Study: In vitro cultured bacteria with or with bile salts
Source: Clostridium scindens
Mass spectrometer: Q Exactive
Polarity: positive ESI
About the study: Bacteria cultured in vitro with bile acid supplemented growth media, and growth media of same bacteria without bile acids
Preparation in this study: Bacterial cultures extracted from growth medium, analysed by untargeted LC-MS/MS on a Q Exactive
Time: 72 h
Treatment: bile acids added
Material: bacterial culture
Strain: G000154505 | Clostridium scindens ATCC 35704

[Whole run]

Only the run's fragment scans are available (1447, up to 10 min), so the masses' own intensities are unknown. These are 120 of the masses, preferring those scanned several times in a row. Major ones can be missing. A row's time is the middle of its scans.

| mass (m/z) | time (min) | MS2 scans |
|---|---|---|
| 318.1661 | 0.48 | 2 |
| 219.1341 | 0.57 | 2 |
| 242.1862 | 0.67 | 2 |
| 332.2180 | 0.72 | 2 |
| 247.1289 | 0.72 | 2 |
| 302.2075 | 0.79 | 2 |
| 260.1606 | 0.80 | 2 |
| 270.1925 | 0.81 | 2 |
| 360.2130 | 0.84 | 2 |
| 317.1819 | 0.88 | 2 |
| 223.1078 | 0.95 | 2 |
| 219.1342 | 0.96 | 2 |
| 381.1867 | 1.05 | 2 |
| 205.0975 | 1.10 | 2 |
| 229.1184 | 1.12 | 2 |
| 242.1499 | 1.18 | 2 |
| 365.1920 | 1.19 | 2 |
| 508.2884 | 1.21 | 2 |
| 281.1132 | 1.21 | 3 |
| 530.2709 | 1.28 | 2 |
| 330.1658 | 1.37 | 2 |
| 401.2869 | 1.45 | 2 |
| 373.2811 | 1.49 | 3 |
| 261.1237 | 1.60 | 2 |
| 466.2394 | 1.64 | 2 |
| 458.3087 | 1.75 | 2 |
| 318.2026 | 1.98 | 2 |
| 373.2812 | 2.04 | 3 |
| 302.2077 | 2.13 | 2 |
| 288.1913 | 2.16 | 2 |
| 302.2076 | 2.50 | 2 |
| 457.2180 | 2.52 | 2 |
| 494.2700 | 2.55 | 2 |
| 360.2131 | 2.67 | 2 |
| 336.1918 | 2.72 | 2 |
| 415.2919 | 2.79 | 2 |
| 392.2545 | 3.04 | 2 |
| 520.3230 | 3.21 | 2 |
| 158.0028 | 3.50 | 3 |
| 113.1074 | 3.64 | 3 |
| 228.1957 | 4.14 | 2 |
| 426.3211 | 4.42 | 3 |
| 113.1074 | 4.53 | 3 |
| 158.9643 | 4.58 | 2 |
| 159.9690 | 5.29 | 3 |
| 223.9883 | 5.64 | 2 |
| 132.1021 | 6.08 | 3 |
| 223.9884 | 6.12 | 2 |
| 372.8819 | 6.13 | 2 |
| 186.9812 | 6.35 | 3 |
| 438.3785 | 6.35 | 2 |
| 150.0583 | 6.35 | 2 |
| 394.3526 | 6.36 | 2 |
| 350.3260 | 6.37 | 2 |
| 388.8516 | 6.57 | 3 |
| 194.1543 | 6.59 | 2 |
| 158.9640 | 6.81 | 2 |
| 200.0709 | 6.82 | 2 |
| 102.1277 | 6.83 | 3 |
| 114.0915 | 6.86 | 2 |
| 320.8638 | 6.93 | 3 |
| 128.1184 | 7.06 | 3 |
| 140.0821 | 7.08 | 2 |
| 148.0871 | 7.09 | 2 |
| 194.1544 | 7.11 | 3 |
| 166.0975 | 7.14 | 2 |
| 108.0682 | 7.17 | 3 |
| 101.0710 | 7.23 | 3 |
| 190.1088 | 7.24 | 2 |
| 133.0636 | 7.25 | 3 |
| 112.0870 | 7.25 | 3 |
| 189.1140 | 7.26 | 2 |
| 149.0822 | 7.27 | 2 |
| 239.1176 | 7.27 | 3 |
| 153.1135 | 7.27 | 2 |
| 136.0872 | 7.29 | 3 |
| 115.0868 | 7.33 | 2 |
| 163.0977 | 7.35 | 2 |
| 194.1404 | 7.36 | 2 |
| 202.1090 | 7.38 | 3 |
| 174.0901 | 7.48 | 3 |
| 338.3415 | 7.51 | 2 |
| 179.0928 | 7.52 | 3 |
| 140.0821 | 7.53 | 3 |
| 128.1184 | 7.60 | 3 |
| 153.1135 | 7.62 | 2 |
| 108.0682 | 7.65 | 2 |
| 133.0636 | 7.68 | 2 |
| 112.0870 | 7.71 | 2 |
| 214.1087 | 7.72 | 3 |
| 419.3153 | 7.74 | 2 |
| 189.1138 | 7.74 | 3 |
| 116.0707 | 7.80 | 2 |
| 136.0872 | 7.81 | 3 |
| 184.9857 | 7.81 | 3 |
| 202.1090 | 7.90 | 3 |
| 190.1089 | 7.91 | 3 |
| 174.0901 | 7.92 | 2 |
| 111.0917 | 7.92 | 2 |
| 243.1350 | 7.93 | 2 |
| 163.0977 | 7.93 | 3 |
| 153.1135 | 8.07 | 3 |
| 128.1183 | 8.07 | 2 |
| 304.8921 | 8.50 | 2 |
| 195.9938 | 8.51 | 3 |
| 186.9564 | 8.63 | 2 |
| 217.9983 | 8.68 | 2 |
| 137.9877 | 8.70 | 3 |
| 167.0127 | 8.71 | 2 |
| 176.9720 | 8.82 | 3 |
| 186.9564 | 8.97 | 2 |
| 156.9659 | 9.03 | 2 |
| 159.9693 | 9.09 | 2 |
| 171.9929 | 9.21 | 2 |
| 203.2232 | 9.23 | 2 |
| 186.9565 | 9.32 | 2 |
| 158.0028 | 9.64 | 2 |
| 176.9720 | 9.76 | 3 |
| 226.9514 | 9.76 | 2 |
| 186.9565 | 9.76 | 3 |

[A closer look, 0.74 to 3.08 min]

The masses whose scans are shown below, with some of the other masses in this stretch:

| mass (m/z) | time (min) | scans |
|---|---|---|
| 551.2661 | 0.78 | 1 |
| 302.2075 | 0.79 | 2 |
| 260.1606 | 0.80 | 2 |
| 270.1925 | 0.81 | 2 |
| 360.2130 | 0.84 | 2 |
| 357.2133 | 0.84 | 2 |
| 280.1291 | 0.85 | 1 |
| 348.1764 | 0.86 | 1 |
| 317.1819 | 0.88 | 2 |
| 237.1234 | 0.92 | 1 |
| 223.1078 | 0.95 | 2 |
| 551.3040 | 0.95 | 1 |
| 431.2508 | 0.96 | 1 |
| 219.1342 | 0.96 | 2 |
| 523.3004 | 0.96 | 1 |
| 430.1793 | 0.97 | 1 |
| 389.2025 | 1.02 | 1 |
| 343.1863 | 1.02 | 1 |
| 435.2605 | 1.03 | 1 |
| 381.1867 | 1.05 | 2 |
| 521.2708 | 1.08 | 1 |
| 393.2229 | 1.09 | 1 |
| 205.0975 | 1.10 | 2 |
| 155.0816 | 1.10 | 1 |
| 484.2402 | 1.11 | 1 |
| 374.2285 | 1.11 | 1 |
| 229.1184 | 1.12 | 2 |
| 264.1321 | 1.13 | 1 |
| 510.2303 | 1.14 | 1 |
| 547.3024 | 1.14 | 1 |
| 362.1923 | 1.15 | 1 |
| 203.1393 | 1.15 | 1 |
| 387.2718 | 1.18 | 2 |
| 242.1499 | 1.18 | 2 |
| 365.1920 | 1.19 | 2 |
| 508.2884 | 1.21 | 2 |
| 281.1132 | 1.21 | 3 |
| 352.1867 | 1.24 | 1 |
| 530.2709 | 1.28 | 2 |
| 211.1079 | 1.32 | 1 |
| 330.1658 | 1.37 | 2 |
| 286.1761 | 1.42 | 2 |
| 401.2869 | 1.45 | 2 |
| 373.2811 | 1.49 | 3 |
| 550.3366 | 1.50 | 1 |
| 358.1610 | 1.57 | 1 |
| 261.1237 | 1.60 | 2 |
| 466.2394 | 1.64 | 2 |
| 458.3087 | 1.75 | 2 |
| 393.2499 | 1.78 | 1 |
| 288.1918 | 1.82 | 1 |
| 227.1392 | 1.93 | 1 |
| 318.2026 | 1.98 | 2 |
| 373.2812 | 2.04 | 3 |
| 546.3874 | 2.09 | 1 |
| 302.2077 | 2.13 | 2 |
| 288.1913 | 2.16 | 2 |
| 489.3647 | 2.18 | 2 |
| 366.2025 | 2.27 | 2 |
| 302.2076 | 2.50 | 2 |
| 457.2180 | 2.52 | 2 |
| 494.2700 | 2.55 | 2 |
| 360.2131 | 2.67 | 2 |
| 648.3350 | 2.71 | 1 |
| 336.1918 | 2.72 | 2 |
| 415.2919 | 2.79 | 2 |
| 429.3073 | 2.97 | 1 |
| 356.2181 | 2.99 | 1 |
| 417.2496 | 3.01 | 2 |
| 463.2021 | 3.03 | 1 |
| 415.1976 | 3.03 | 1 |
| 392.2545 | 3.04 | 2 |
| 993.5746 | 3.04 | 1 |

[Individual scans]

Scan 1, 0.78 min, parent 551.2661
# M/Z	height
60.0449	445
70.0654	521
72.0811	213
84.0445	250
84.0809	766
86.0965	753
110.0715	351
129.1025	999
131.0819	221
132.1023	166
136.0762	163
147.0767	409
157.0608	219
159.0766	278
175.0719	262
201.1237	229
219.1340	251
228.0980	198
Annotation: Small ions: 159.0766 C6H11N2O3+, 157.0608 C6H9N2O3+, 147.0767 C5H11N2O3+, 136.0762 C8H10NO+, 132.1023 C6H14NO2+, 131.0819 C5H11N2O2+, 129.1025 C6H13N2O+, 110.0715 C5H8N3+, 86.0965 C5H12N+, 84.0809 C5H10N+, 84.0445 C4H6NO+, 72.0811 C4H10N+, 70.0654 C4H8N+, 60.0449 C2H6NO+. Commonly read as 136.0762 (tyrosine immonium), 110.0715 (histidine immonium), 86.0965 (leucine or isoleucine immonium), though other structures fit.

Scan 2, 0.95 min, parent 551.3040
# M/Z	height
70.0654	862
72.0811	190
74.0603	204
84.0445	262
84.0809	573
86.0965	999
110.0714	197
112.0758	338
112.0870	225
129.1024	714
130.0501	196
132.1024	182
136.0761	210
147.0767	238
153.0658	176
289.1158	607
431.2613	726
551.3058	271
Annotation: Small ions: 153.0658 C7H9N2O2+, 147.0767 C5H11N2O3+, 136.0761 C8H10NO+, 132.1024 C6H14NO2+, 130.0501 C5H8NO3+, 129.1024 C6H13N2O+, 112.0870 C5H10N3+, 112.0758 C6H10NO+, 110.0714 C5H8N3+, 86.0965 C5H12N+, 84.0809 C5H10N+, 84.0445 C4H6NO+, 74.0603 C3H8NO+, 72.0811 C4H10N+, 70.0654 C4H8N+. Commonly read as 136.0761 (tyrosine immonium), 110.0714 (histidine immonium), 86.0965 (leucine or isoleucine immonium), though other structures fit. Candidate ion formulas, none certain: C22H43N6O10+ 0.19.

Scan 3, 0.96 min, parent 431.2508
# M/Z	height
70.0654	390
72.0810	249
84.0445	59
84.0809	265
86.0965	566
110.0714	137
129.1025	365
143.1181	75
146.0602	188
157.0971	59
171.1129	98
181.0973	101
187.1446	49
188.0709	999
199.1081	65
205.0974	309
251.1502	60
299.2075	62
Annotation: Small ions: 171.1129 C8H15N2O2+, 157.0971 C7H13N2O2+, 143.1181 C7H15N2O+, 129.1025 C6H13N2O+, 110.0714 C5H8N3+, 86.0965 C5H12N+, 84.0809 C5H10N+, 84.0445 C4H6NO+, 72.0810 C4H10N+, 70.0654 C4H8N+. Commonly read as 86.0965 (leucine or isoleucine immonium), 84.0809 (lysine or pipecolate immonium), 70.0654 (proline immonium), though other structures fit.

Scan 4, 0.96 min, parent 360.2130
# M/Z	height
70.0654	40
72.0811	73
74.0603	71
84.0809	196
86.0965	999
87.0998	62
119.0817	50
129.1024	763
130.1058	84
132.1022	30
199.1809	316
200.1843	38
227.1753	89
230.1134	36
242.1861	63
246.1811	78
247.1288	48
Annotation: C16H30N3O6+; most likely C16H29N3O6 as [M+H]+. No structure assigned. Estimated probability 0.94.
Peak assignments: 247.1288 C10H19N2O5+ | 246.1811 C11H24N3O3+ | 242.1861 C12H24N3O2+ | 227.1753 C12H23N2O2+ | 199.1809 C11H23N2O+ | 129.1024 C6H13N2O+ | 119.0817 C4H11N2O2+ | 86.0965 C5H12N+ | 84.0809 C5H10N+ | 74.0603 C3H8NO+ | 72.0811 C4H10N+ | 70.0654 C4H8N+
Possible structures for C16H29N3O6 [M+H]+ (probability): 0.11 Ile-Ile-Asp, CCC(C)C(N)C(=O)NC(C(=O)NC(CC(=O)O)C(=O)O)C(C)CC | 0.09 Ile-Leu-Asp, CCC(C)C(N)C(=O)NC(CC(C)C)C(=O)NC(CC(=O)O)C(=O)O | 0.08 Leu-Ile-Asp, CCC(C)C(NC(=O)C(N)CC(C)C)C(=O)NC(CC(=O)O)C(=O)O | 0.06 Leu-Leu-Asp, CC(C)CC(N)C(=O)NC(CC(C)C)C(=O)NC(CC(=O)O)C(=O)O | 0.66 not listed

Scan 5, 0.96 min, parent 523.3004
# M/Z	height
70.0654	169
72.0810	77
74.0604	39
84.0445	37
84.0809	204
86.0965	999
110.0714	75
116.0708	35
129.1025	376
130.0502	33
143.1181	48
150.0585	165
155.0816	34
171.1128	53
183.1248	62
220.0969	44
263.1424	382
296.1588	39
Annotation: Small ions: 171.1128 C8H15N2O2+, 129.1025 C6H13N2O+, 110.0714 C5H8N3+, 86.0965 C5H12N+, 84.0809 C5H10N+, 72.0810 C4H10N+, 70.0654 C4H8N+. Commonly read as 86.0965 (leucine or isoleucine immonium), 84.0809 (lysine or pipecolate immonium), 70.0654 (proline immonium), though other structures fit.

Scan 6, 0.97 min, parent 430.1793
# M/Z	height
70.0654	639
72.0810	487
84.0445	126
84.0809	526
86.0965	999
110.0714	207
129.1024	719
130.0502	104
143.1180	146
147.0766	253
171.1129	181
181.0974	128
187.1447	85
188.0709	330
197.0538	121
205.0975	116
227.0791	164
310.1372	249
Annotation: Candidate ion formulas, none certain: C22H28N3O4S+ 0.75. The first would be C22H27N3O4S as [M+H]+. Under C22H28N3O4S+: peaks explained: 310.1372 C18H20N3S+, 205.0975 C11H13N2O2+, 188.0709 C11H10NO2+, 187.1447 C9H19N2O2+, 181.0974 C9H13N2O2+, 171.1129 C8H15N2O2+, 147.0766 C5H11N2O3+, 143.1180 C7H15N2O+, 130.0502 C5H8NO3+, 129.1024 C6H13N2O+, 110.0714 C5H8N3+, 86.0965 C5H12N+, 84.0809 C5H10N+, 84.0445 C4H6NO+, 72.0810 C4H10N+, 70.0654 C4H8N+.

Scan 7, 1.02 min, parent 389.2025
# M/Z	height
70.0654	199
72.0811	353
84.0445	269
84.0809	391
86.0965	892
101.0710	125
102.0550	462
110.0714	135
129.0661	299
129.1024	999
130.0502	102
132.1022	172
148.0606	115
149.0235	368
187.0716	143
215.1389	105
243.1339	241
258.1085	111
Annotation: C16H29N4O7+; most likely C16H28N4O7 as [M+H]+. No structure assigned. A better scan would help confirm this. Estimated probability 0.92.
Peak assignments: 258.1085 C10H16N3O5+ | 243.1339 C11H19N2O4+ | 215.1389 C10H19N2O3+ | 187.0716 C7H11N2O4+ | 149.0235 C8H5O3+ | 148.0606 C5H10NO4+ | 132.1022 C6H14NO2+ | 130.0502 C5H8NO3+ | 129.1024 C6H13N2O+ | 129.0661 C5H9N2O2+ | 110.0714 C5H8N3+ | 102.0550 C4H8NO2+ | 101.0710 C4H9N2O+ | 86.0965 C5H12N+ | 84.0809 C5H10N+ | 84.0445 C4H6NO+ | 72.0811 C4H10N+ | 70.0654 C4H8N+
Possible structures for C16H28N4O7 [M+H]+ (probability): 0.07 Gln-Glu-Ile, CCC(C)C(NC(=O)C(CCC(=O)O)NC(=O)C(N)CCC(N)=O)C(=O)O | 0.06 Gln-Glu-Leu, CC(C)CC(NC(=O)C(CCC(=O)O)NC(=O)C(N)CCC(N)=O)C(=O)O | 0.03 Glu-Gln-Leu, CC(C)CC(NC(=O)C(CCC(N)=O)NC(=O)C(N)CCC(=O)O)C(=O)O | 0.84 not listed

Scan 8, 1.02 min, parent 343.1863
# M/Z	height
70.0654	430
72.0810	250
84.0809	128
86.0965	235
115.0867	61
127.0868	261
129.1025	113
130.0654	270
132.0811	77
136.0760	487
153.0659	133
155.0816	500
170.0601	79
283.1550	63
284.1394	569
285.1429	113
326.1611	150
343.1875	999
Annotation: Tentative composition C17H23N6O2+. Estimated probability 0.66.
Peak assignments: 343.1875 C17H23N6O2+ precursor | 326.1611 C17H20N5O2+ loss of NH3 | 284.1394 C16H18N3O2+ loss of CH5N3 | 283.1550 C16H19N4O+ loss of CH4N2O | 170.0601 C11H8NO+ | 155.0816 C7H11N2O2+ | 153.0659 C7H9N2O2+ | 136.0760 C8H10NO+ | 132.0811 C9H10N+ | 130.0654 C9H8N+ | 129.1025 C6H13N2O+ | 127.0868 C6H11N2O+ | 115.0867 C5H11N2O+ | 86.0965 C5H12N+ | 84.0809 C5H10N+ | 72.0810 C4H10N+ | 70.0654 C4H8N+
Possible structures for C17H22N6O2 [M+H]+ (probability): 0.35 NC(N)=NCCCC1NC(=O)C(Cc2c[nH]c3ccccc23)NC1=O | 0.65 not listed

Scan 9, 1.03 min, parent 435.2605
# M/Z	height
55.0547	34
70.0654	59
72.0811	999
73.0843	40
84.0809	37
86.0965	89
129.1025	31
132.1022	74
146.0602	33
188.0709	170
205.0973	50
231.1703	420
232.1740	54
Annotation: Small ions: 132.1022 C6H14NO2+, 86.0965 C5H12N+, 72.0811 C4H10N+, 70.0654 C4H8N+. Candidate ion formulas, none certain: C22H35N4O5+ 0.32.

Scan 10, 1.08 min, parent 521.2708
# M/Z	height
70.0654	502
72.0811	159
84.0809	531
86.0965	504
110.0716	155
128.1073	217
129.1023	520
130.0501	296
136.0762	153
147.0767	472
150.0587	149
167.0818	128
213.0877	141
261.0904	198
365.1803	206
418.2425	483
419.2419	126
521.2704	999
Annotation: Small ions: 167.0818 C8H11N2O2+, 147.0767 C5H11N2O3+, 136.0762 C8H10NO+, 130.0501 C5H8NO3+, 129.1023 C6H13N2O+, 128.1073 C7H14NO+, 110.0716 C5H8N3+, 86.0965 C5H12N+, 84.0809 C5H10N+, 72.0811 C4H10N+, 70.0654 C4H8N+. Commonly read as 136.0762 (tyrosine immonium), 110.0716 (histidine immonium), 86.0965 (leucine or isoleucine immonium), though other structures fit.

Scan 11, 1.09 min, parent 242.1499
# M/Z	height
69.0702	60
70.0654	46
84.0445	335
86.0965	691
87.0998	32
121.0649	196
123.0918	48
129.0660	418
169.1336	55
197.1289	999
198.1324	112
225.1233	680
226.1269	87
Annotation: Tentatively CC(C)CC1NC(=O)C(CCC(N)=O)NC1=O or a related isomer (C11H19N3O3, [M+H]+). Estimated probability 0.63. Likely class: Carboxylic acids and derivatives.
Peak assignments: 225.1233 C11H17N2O3+ loss of NH3 | 197.1289 C10H17N2O2+ loss of CH3NO | 169.1336 C9H17N2O+ loss of C2H3NO2 | 129.0660 C5H9N2O2+ | 123.0918 C7H11N2+ | 121.0649 C8H9O+ | 86.0965 C5H12N+ | 84.0445 C4H6NO+ | 70.0654 C4H8N+ | 69.0702 C5H9+

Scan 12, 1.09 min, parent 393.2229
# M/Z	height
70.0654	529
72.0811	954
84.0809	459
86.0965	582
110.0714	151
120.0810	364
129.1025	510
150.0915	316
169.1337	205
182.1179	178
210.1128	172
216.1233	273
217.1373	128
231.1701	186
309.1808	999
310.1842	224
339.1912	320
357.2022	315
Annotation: C17H33N2O8+; most likely C17H32N2O8 as [M+H]+. No structure assigned. Estimated probability 0.74. Likely class: Carboxylic acids and derivatives.
Peak assignments: 357.2022 C17H29N2O6+ loss of 2 H2O | 339.1912 C17H27N2O5+ loss of 3 H2O | 309.1808 C16H25N2O4+ | 231.1701 C11H23N2O3+ | 216.1233 C10H18NO4+ | 210.1128 C11H16NO3+ | 182.1179 C10H16NO2+ | 169.1337 C9H17N2O+ | 150.0915 C9H12NO+ | 129.1025 C6H13N2O+ | 120.0810 C8H10N+ | 86.0965 C5H12N+ | 84.0809 C5H10N+ | 72.0811 C4H10N+ | 70.0654 C4H8N+

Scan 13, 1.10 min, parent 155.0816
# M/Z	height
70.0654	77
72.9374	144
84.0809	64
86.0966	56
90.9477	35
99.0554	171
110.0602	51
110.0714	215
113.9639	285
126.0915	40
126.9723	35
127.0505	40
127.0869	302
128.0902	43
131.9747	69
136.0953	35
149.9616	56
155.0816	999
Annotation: Tentative composition C7H11N2O2+.

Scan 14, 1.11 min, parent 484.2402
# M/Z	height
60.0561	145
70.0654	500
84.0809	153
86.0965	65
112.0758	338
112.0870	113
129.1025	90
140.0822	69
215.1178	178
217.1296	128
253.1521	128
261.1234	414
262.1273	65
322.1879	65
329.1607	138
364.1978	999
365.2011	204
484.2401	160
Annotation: Tentative composition C21H34N5O8+. Estimated probability 0.58.
Peak assignments: 484.2401 C21H34N5O8+ precursor | 329.1607 C16H25O7+ | 322.1879 C15H24N5O3+ | 261.1234 C14H17N2O3+ | 217.1296 C8H17N4O3+ | 215.1178 C13H15N2O+ | 140.0822 C6H10N3O+ | 129.1025 C6H13N2O+ | 112.0870 C5H10N3+ | 112.0758 C6H10NO+ | 86.0965 C5H12N+ | 84.0809 C5H10N+ | 70.0654 C4H8N+

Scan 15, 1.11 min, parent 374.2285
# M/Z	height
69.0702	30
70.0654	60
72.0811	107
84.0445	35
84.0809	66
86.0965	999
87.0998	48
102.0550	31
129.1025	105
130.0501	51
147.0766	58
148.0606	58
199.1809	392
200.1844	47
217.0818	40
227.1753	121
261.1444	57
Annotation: Tentatively Ile-Ile-Glu, CCC(C)C(N)C(=O)NC(C(=O)NC(CCC(=O)O)C(=O)O)C(C)CC or a related isomer (C17H31N3O6, [M+H]+). Estimated probability 0.51.
Peak assignments: 261.1444 C11H21N2O5+ | 227.1753 C12H23N2O2+ | 217.0818 C8H13N2O5+ | 199.1809 C11H23N2O+ | 148.0606 C5H10NO4+ | 147.0766 C5H11N2O3+ | 130.0501 C5H8NO3+ | 129.1025 C6H13N2O+ | 86.0965 C5H12N+ | 84.0809 C5H10N+ | 72.0811 C4H10N+ | 70.0654 C4H8N+
Possible structures for C17H31N3O6 [M+H]+ (probability): 0.16 Ile-Ile-Glu, CCC(C)C(N)C(=O)NC(C(=O)NC(CCC(=O)O)C(=O)O)C(C)CC | 0.10 Leu-Leu-Glu, CC(C)CC(N)C(=O)NC(CC(C)C)C(=O)NC(CCC(=O)O)C(=O)O | 0.07 Ile-Leu-Glu, CCC(C)C(N)C(=O)NC(CC(C)C)C(=O)NC(CCC(=O)O)C(=O)O | 0.05 Leu-Ile-Glu, CCC(C)C(NC(=O)C(N)CC(C)C)C(=O)NC(CCC(=O)O)C(=O)O | 0.62 not listed

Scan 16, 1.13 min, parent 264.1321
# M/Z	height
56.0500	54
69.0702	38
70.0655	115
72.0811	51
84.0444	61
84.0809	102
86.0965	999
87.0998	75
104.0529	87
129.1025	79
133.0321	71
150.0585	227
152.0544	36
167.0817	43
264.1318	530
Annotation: Appears at about the same time as scan 11, and the two masses fit one molecule, C11H19N3O3, as [M+H]+ there and [M+Na]+ here. The ion is then C11H19N3NaO3+.
Peak assignments: 264.1318 C11H19N3NaO3+ precursor | 167.0817 C8H11N2O2+ loss of C3H8NNaO | 129.1025 C6H13N2O+ | 86.0965 C5H12N+ | 84.0809 C5H10N+ | 84.0444 C4H6NO+ | 72.0811 C4H10N+ | 70.0655 C4H8N+ | 56.0500 C3H6N+

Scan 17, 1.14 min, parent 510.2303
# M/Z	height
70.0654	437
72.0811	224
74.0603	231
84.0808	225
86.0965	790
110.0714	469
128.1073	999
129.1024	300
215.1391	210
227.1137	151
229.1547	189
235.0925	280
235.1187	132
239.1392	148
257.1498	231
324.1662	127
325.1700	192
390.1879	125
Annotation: Small ions: 129.1024 C6H13N2O+, 128.1073 C7H14NO+, 110.0714 C5H8N3+, 86.0965 C5H12N+, 84.0808 C5H10N+, 74.0603 C3H8NO+, 72.0811 C4H10N+, 70.0654 C4H8N+. Commonly read as 110.0714 (histidine immonium), 86.0965 (leucine or isoleucine immonium), 84.0808 (lysine or pipecolate immonium), though other structures fit.

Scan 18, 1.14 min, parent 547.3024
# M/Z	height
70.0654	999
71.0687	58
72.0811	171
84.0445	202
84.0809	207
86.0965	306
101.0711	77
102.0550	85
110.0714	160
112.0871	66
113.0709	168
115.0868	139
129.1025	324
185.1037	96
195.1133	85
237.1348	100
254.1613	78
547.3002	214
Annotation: Small ions: 129.1025 C6H13N2O+, 115.0868 C5H11N2O+, 113.0709 C5H9N2O+, 112.0871 C5H10N3+, 110.0714 C5H8N3+, 102.0550 C4H8NO2+, 101.0711 C4H9N2O+, 86.0965 C5H12N+, 84.0809 C5H10N+, 84.0445 C4H6NO+, 72.0811 C4H10N+, 70.0654 C4H8N+. Commonly read as 110.0714 (histidine immonium), 86.0965 (leucine or isoleucine immonium), 84.0809 (lysine or pipecolate immonium), though other structures fit. Candidate ion formulas, none certain: C30H39N6O4+ 0.09.

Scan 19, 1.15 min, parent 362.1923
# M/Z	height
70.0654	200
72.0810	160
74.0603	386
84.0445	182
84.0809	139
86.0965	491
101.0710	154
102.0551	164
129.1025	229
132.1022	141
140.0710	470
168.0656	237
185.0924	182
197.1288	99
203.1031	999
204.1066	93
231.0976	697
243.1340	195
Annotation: C15H28N3O7+; most likely C15H27N3O7 as [M+H]+. No structure assigned. Estimated probability 0.99.
Peak assignments: 243.1340 C11H19N2O4+ | 231.0976 C9H15N2O5+ | 203.1031 C8H15N2O4+ | 197.1288 C10H17N2O2+ | 185.0924 C8H13N2O3+ | 168.0656 C8H10NO3+ | 140.0710 C7H10NO2+ | 132.1022 C6H14NO2+ | 129.1025 C6H13N2O+ | 102.0551 C4H8NO2+ | 101.0710 C4H9N2O+ | 86.0965 C5H12N+ | 84.0809 C5H10N+ | 84.0445 C4H6NO+ | 74.0603 C3H8NO+ | 72.0810 C4H10N+ | 70.0654 C4H8N+
Possible structures for C15H27N3O7 [M+H]+ (probability): 0.25 Thr-Glu-Leu, CC(C)CC(NC(=O)C(CCC(=O)O)NC(=O)C(N)C(C)O)C(=O)O | 0.09 Thr-Glu-Ile, CCC(C)C(NC(=O)C(CCC(=O)O)NC(=O)C(N)C(C)O)C(=O)O | 0.66 not listed

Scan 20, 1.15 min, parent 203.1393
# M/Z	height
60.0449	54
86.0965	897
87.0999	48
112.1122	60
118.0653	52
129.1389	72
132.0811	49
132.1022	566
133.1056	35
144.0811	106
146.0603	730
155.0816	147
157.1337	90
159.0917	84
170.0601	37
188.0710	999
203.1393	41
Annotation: C9H19N2O3+; most likely C9H18N2O3 as [M+H]+. No structure assigned. Some main peaks are unassigned, so the spectrum may be mixed.

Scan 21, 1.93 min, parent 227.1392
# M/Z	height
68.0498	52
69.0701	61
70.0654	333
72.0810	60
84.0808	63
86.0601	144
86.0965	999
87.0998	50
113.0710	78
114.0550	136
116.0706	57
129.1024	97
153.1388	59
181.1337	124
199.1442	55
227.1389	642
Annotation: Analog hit: Leu-Glu | CC(C)CC(N)C(=O)NC(CCC(=O)O)C(=O)O | [M+H]+ | delta -34.0055 | -H2O2. 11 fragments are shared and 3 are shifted. Formula C11H18N2O3, [M+H]+. The link is tentative.
Peak assignments: 227.1389 C11H19N2O3+ precursor | 181.1337 C10H17N2O+ loss of CH2O2 | 129.1024 C6H13N2O+ loss of C5H6O2 | 116.0706 C5H10NO2+ | 114.0550 C5H8NO2+ | 113.0710 C5H9N2O+ | 86.0965 C5H12N+ | 84.0808 C5H10N+ | 72.0810 C4H10N+ | 70.0654 C4H8N+ | 69.0701 C5H9+ | 68.0498 C4H6N+

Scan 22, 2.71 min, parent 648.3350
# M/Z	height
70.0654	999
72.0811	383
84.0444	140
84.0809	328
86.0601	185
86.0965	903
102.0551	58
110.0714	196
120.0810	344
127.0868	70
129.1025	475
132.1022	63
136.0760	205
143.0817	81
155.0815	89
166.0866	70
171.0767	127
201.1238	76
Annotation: Tentative composition C30H46N7O9+. Another ion of the same compound would help confirm this. Estimated probability 0.66.
Peak assignments: 201.1238 C9H17N2O3+ | 171.0767 C7H11N2O3+ | 166.0866 C9H12NO2+ | 155.0815 C7H11N2O2+ | 143.0817 C6H11N2O2+ | 136.0760 C8H10NO+ | 132.1022 C6H14NO2+ | 129.1025 C6H13N2O+ | 127.0868 C6H11N2O+ | 120.0810 C8H10N+ | 110.0714 C5H8N3+ | 102.0551 C4H8NO2+ | 86.0965 C5H12N+ | 86.0601 C4H8NO+ | 84.0809 C5H10N+ | 84.0444 C4H6NO+ | 72.0811 C4H10N+ | 70.0654 C4H8N+

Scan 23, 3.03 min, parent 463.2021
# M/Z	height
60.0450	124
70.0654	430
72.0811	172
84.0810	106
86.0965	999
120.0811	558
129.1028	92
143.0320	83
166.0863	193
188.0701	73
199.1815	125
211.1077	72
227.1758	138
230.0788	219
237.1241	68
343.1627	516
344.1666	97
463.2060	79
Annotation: Small ions: 129.1028 C6H13N2O+, 120.0811 C8H10N+, 86.0965 C5H12N+, 84.0810 C5H10N+, 72.0811 C4H10N+, 70.0654 C4H8N+, 60.0450 C2H6NO+. Commonly read as 120.0811 (phenylalanine immonium), 86.0965 (leucine or isoleucine immonium), 70.0654 (proline immonium), though other structures fit.

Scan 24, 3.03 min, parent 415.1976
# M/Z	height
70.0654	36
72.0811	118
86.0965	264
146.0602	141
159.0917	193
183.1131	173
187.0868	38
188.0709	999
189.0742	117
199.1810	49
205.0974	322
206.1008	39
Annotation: C21H27N4O5+; most likely C21H26N4O5 as [M+H]+. No structure assigned. Estimated probability 0.85.
Peak assignments: 205.0974 C11H13N2O2+ | 188.0709 C11H10NO2+ | 183.1131 C9H15N2O2+ | 159.0917 C10H11N2+ | 146.0602 C9H8NO+ | 86.0965 C5H12N+ | 72.0811 C4H10N+
Possible structures for C21H26N4O5 [M+H]+ (probability): 0.14 CC(C)C(NC(=O)C1CCC(=O)N1)C(=O)NC(Cc1c[nH]c2ccccc12)C(=O)O (in silico) | 0.86 not listed

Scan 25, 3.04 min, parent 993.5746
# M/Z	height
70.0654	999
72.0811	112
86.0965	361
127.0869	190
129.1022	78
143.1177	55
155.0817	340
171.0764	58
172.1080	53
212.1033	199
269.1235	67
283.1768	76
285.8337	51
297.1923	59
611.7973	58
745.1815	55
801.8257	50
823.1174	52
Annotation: Small ions: 172.1080 C7H14N3O2+, 171.0764 C7H11N2O3+, 155.0817 C7H11N2O2+, 129.1022 C6H13N2O+, 127.0869 C6H11N2O+, 86.0965 C5H12N+, 72.0811 C4H10N+, 70.0654 C4H8N+. Commonly read as 86.0965 (leucine or isoleucine immonium), 70.0654 (proline immonium), though other structures fit.

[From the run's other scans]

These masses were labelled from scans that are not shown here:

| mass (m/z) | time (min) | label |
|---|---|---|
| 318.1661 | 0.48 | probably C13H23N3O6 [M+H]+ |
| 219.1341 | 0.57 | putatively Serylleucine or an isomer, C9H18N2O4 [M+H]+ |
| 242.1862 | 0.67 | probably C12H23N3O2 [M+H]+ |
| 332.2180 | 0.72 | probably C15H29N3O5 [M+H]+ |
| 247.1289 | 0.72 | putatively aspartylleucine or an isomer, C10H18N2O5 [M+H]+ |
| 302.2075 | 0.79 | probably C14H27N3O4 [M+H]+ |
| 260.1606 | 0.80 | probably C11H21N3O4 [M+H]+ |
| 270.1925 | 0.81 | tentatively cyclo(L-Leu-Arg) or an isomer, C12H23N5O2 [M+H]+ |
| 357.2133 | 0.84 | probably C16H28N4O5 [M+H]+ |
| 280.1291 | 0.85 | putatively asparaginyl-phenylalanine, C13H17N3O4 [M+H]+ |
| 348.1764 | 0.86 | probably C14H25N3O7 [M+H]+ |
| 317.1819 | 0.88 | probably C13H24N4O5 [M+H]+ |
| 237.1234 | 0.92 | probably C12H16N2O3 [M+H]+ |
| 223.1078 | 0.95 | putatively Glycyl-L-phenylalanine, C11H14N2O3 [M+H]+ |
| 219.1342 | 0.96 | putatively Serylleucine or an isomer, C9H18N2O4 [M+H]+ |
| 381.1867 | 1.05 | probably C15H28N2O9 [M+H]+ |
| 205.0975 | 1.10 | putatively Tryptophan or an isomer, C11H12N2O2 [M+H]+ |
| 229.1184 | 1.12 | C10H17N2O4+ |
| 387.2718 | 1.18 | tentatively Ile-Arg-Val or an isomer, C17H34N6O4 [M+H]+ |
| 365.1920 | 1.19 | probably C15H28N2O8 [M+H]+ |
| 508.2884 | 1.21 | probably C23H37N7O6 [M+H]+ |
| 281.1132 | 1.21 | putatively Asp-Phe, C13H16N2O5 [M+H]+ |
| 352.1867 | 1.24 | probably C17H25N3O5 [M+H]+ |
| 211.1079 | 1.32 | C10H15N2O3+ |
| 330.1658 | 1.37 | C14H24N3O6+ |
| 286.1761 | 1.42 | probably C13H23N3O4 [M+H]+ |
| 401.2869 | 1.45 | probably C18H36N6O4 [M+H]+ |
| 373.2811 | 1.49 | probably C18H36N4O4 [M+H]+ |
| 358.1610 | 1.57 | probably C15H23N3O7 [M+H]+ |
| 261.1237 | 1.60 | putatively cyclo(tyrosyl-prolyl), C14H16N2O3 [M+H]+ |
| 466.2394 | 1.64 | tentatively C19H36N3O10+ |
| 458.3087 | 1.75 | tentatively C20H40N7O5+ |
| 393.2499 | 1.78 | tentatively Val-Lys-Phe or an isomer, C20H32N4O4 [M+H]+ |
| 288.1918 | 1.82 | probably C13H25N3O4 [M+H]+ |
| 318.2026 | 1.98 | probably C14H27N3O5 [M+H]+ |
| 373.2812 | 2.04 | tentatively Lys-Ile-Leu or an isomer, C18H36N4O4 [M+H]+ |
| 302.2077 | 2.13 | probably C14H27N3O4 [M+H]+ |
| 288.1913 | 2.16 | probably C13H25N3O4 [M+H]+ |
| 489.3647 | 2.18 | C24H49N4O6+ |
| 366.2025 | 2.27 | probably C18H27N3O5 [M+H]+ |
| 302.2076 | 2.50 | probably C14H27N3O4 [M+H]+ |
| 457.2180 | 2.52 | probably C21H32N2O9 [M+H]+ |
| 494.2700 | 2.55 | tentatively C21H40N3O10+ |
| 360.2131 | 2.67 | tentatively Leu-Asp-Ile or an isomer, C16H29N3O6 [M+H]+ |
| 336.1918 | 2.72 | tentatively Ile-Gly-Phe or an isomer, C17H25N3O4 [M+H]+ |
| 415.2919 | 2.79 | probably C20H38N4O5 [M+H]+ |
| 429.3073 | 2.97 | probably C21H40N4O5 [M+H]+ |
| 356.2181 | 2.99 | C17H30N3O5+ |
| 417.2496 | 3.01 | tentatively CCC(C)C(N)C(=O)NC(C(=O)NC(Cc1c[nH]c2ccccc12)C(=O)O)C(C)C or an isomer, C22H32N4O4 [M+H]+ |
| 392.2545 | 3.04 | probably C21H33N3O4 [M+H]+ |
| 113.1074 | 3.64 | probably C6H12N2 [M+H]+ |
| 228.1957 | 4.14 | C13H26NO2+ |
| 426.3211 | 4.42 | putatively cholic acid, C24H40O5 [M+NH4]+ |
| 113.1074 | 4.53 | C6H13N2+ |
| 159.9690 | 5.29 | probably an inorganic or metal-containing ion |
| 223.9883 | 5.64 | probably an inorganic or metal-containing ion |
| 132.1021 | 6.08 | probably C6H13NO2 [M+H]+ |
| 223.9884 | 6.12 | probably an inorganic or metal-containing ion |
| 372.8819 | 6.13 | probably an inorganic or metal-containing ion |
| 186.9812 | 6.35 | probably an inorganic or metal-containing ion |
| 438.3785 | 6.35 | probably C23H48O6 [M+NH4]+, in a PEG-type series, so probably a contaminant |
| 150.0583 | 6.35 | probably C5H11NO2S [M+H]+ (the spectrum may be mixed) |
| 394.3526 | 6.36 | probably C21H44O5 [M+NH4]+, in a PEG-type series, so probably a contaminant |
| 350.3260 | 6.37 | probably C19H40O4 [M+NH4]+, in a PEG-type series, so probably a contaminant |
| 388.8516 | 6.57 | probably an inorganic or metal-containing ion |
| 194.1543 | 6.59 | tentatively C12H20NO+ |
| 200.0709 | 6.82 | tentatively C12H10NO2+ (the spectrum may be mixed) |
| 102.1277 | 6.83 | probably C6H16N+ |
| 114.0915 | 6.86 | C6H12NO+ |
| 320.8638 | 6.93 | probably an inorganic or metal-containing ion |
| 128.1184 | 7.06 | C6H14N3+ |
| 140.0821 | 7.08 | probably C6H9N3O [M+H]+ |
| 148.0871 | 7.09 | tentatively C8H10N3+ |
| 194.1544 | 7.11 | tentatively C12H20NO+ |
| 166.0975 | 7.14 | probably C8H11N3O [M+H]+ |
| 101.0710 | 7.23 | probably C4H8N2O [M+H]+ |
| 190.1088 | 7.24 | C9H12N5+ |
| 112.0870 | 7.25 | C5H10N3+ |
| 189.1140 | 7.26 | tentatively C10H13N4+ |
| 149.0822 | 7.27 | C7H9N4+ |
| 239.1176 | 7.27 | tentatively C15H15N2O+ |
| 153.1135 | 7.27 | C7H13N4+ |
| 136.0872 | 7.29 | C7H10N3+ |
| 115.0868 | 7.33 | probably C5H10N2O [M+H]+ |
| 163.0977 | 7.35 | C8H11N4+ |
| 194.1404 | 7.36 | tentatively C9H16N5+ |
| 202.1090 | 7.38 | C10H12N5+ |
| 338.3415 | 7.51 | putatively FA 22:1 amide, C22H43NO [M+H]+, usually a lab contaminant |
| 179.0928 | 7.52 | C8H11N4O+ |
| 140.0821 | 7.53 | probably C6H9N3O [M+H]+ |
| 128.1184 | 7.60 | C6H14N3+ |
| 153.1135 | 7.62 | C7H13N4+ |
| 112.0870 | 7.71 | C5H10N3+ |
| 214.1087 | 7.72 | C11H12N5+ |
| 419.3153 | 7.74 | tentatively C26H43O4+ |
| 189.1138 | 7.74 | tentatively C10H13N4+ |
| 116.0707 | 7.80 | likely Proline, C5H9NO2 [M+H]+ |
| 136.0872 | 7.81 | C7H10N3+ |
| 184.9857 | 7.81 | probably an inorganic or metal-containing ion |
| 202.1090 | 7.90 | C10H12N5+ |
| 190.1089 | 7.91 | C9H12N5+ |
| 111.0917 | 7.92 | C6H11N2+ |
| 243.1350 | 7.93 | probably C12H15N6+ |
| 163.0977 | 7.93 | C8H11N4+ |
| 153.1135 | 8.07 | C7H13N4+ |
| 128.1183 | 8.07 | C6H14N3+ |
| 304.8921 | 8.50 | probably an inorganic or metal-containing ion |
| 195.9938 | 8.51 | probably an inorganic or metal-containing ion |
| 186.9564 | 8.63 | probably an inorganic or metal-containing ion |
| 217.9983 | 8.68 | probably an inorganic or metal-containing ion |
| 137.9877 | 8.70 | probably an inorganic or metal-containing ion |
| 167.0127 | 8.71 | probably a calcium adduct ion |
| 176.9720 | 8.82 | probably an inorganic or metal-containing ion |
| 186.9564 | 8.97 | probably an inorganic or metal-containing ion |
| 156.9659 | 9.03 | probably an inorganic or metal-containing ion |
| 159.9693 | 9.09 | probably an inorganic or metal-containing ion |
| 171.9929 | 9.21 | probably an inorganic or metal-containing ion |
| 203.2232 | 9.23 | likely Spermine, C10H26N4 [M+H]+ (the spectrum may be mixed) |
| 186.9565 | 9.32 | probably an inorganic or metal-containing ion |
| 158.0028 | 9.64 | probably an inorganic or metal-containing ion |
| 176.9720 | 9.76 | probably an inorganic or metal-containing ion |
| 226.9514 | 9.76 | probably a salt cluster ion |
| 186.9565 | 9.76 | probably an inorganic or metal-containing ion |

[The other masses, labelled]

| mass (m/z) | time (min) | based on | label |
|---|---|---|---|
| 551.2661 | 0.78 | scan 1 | unknown |
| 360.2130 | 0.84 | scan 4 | probably C16H29N3O6 [M+H]+ |
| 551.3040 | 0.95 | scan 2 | unknown |
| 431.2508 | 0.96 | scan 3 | unknown |
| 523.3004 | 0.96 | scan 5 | unknown |
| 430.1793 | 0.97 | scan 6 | unknown |
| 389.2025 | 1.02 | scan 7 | probably C16H28N4O7 [M+H]+ |
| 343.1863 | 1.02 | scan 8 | tentatively C17H23N6O2+ |
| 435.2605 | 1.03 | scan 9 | unknown |
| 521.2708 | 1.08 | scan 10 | unknown |
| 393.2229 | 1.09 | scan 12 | probably C17H32N2O8 [M+H]+ |
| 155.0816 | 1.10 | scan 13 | tentatively C7H11N2O2+ |
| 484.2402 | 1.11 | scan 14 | tentatively C21H34N5O8+ |
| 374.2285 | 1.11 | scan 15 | tentatively Ile-Ile-Glu or an isomer, C17H31N3O6 [M+H]+ |
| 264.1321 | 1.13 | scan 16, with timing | probably [M+Na]+ of the molecule that gives 242.1499 (tentatively CC(C)CC1NC(=O)C(CCC(N)=O)NC1=O or an isomer) |
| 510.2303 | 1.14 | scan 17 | unknown |
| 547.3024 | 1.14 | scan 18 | unknown |
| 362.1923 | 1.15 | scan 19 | probably C15H27N3O7 [M+H]+ |
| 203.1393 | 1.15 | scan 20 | probably C9H18N2O3 [M+H]+ (the spectrum may be mixed) |
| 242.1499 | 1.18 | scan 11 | tentatively CC(C)CC1NC(=O)C(CCC(N)=O)NC1=O or an isomer, C11H19N3O3 [M+H]+ |
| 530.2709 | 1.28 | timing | probably [M+Na]+ of the molecule that gives 508.2884 (C23H37N7O6) |
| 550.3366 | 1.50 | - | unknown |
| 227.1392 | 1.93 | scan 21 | probably C11H18N2O3 [M+H]+ |
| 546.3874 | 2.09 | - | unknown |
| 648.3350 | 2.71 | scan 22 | tentatively C30H46N7O9+ |
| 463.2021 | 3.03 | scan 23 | unknown |
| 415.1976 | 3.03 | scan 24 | probably C21H26N4O5 [M+H]+ |
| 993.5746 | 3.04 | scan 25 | unknown |
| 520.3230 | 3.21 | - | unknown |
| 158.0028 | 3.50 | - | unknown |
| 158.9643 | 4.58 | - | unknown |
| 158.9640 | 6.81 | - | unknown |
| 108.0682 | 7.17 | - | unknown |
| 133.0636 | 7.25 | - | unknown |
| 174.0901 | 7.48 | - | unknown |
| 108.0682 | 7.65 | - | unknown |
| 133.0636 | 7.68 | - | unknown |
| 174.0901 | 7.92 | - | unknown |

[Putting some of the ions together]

- At 1.18 min, 2 masses probably come from one molecule, tentatively CC(C)CC1NC(=O)C(CCC(N)=O)NC1=O or an isomer (C11H19N3O3): 242.1499 [M+H]+ and 264.1321 [M+Na]+.
- At 1.21 min, 2 masses probably come from one molecule, C23H37N7O6: 508.2884 [M+H]+ and 530.2709 [M+Na]+.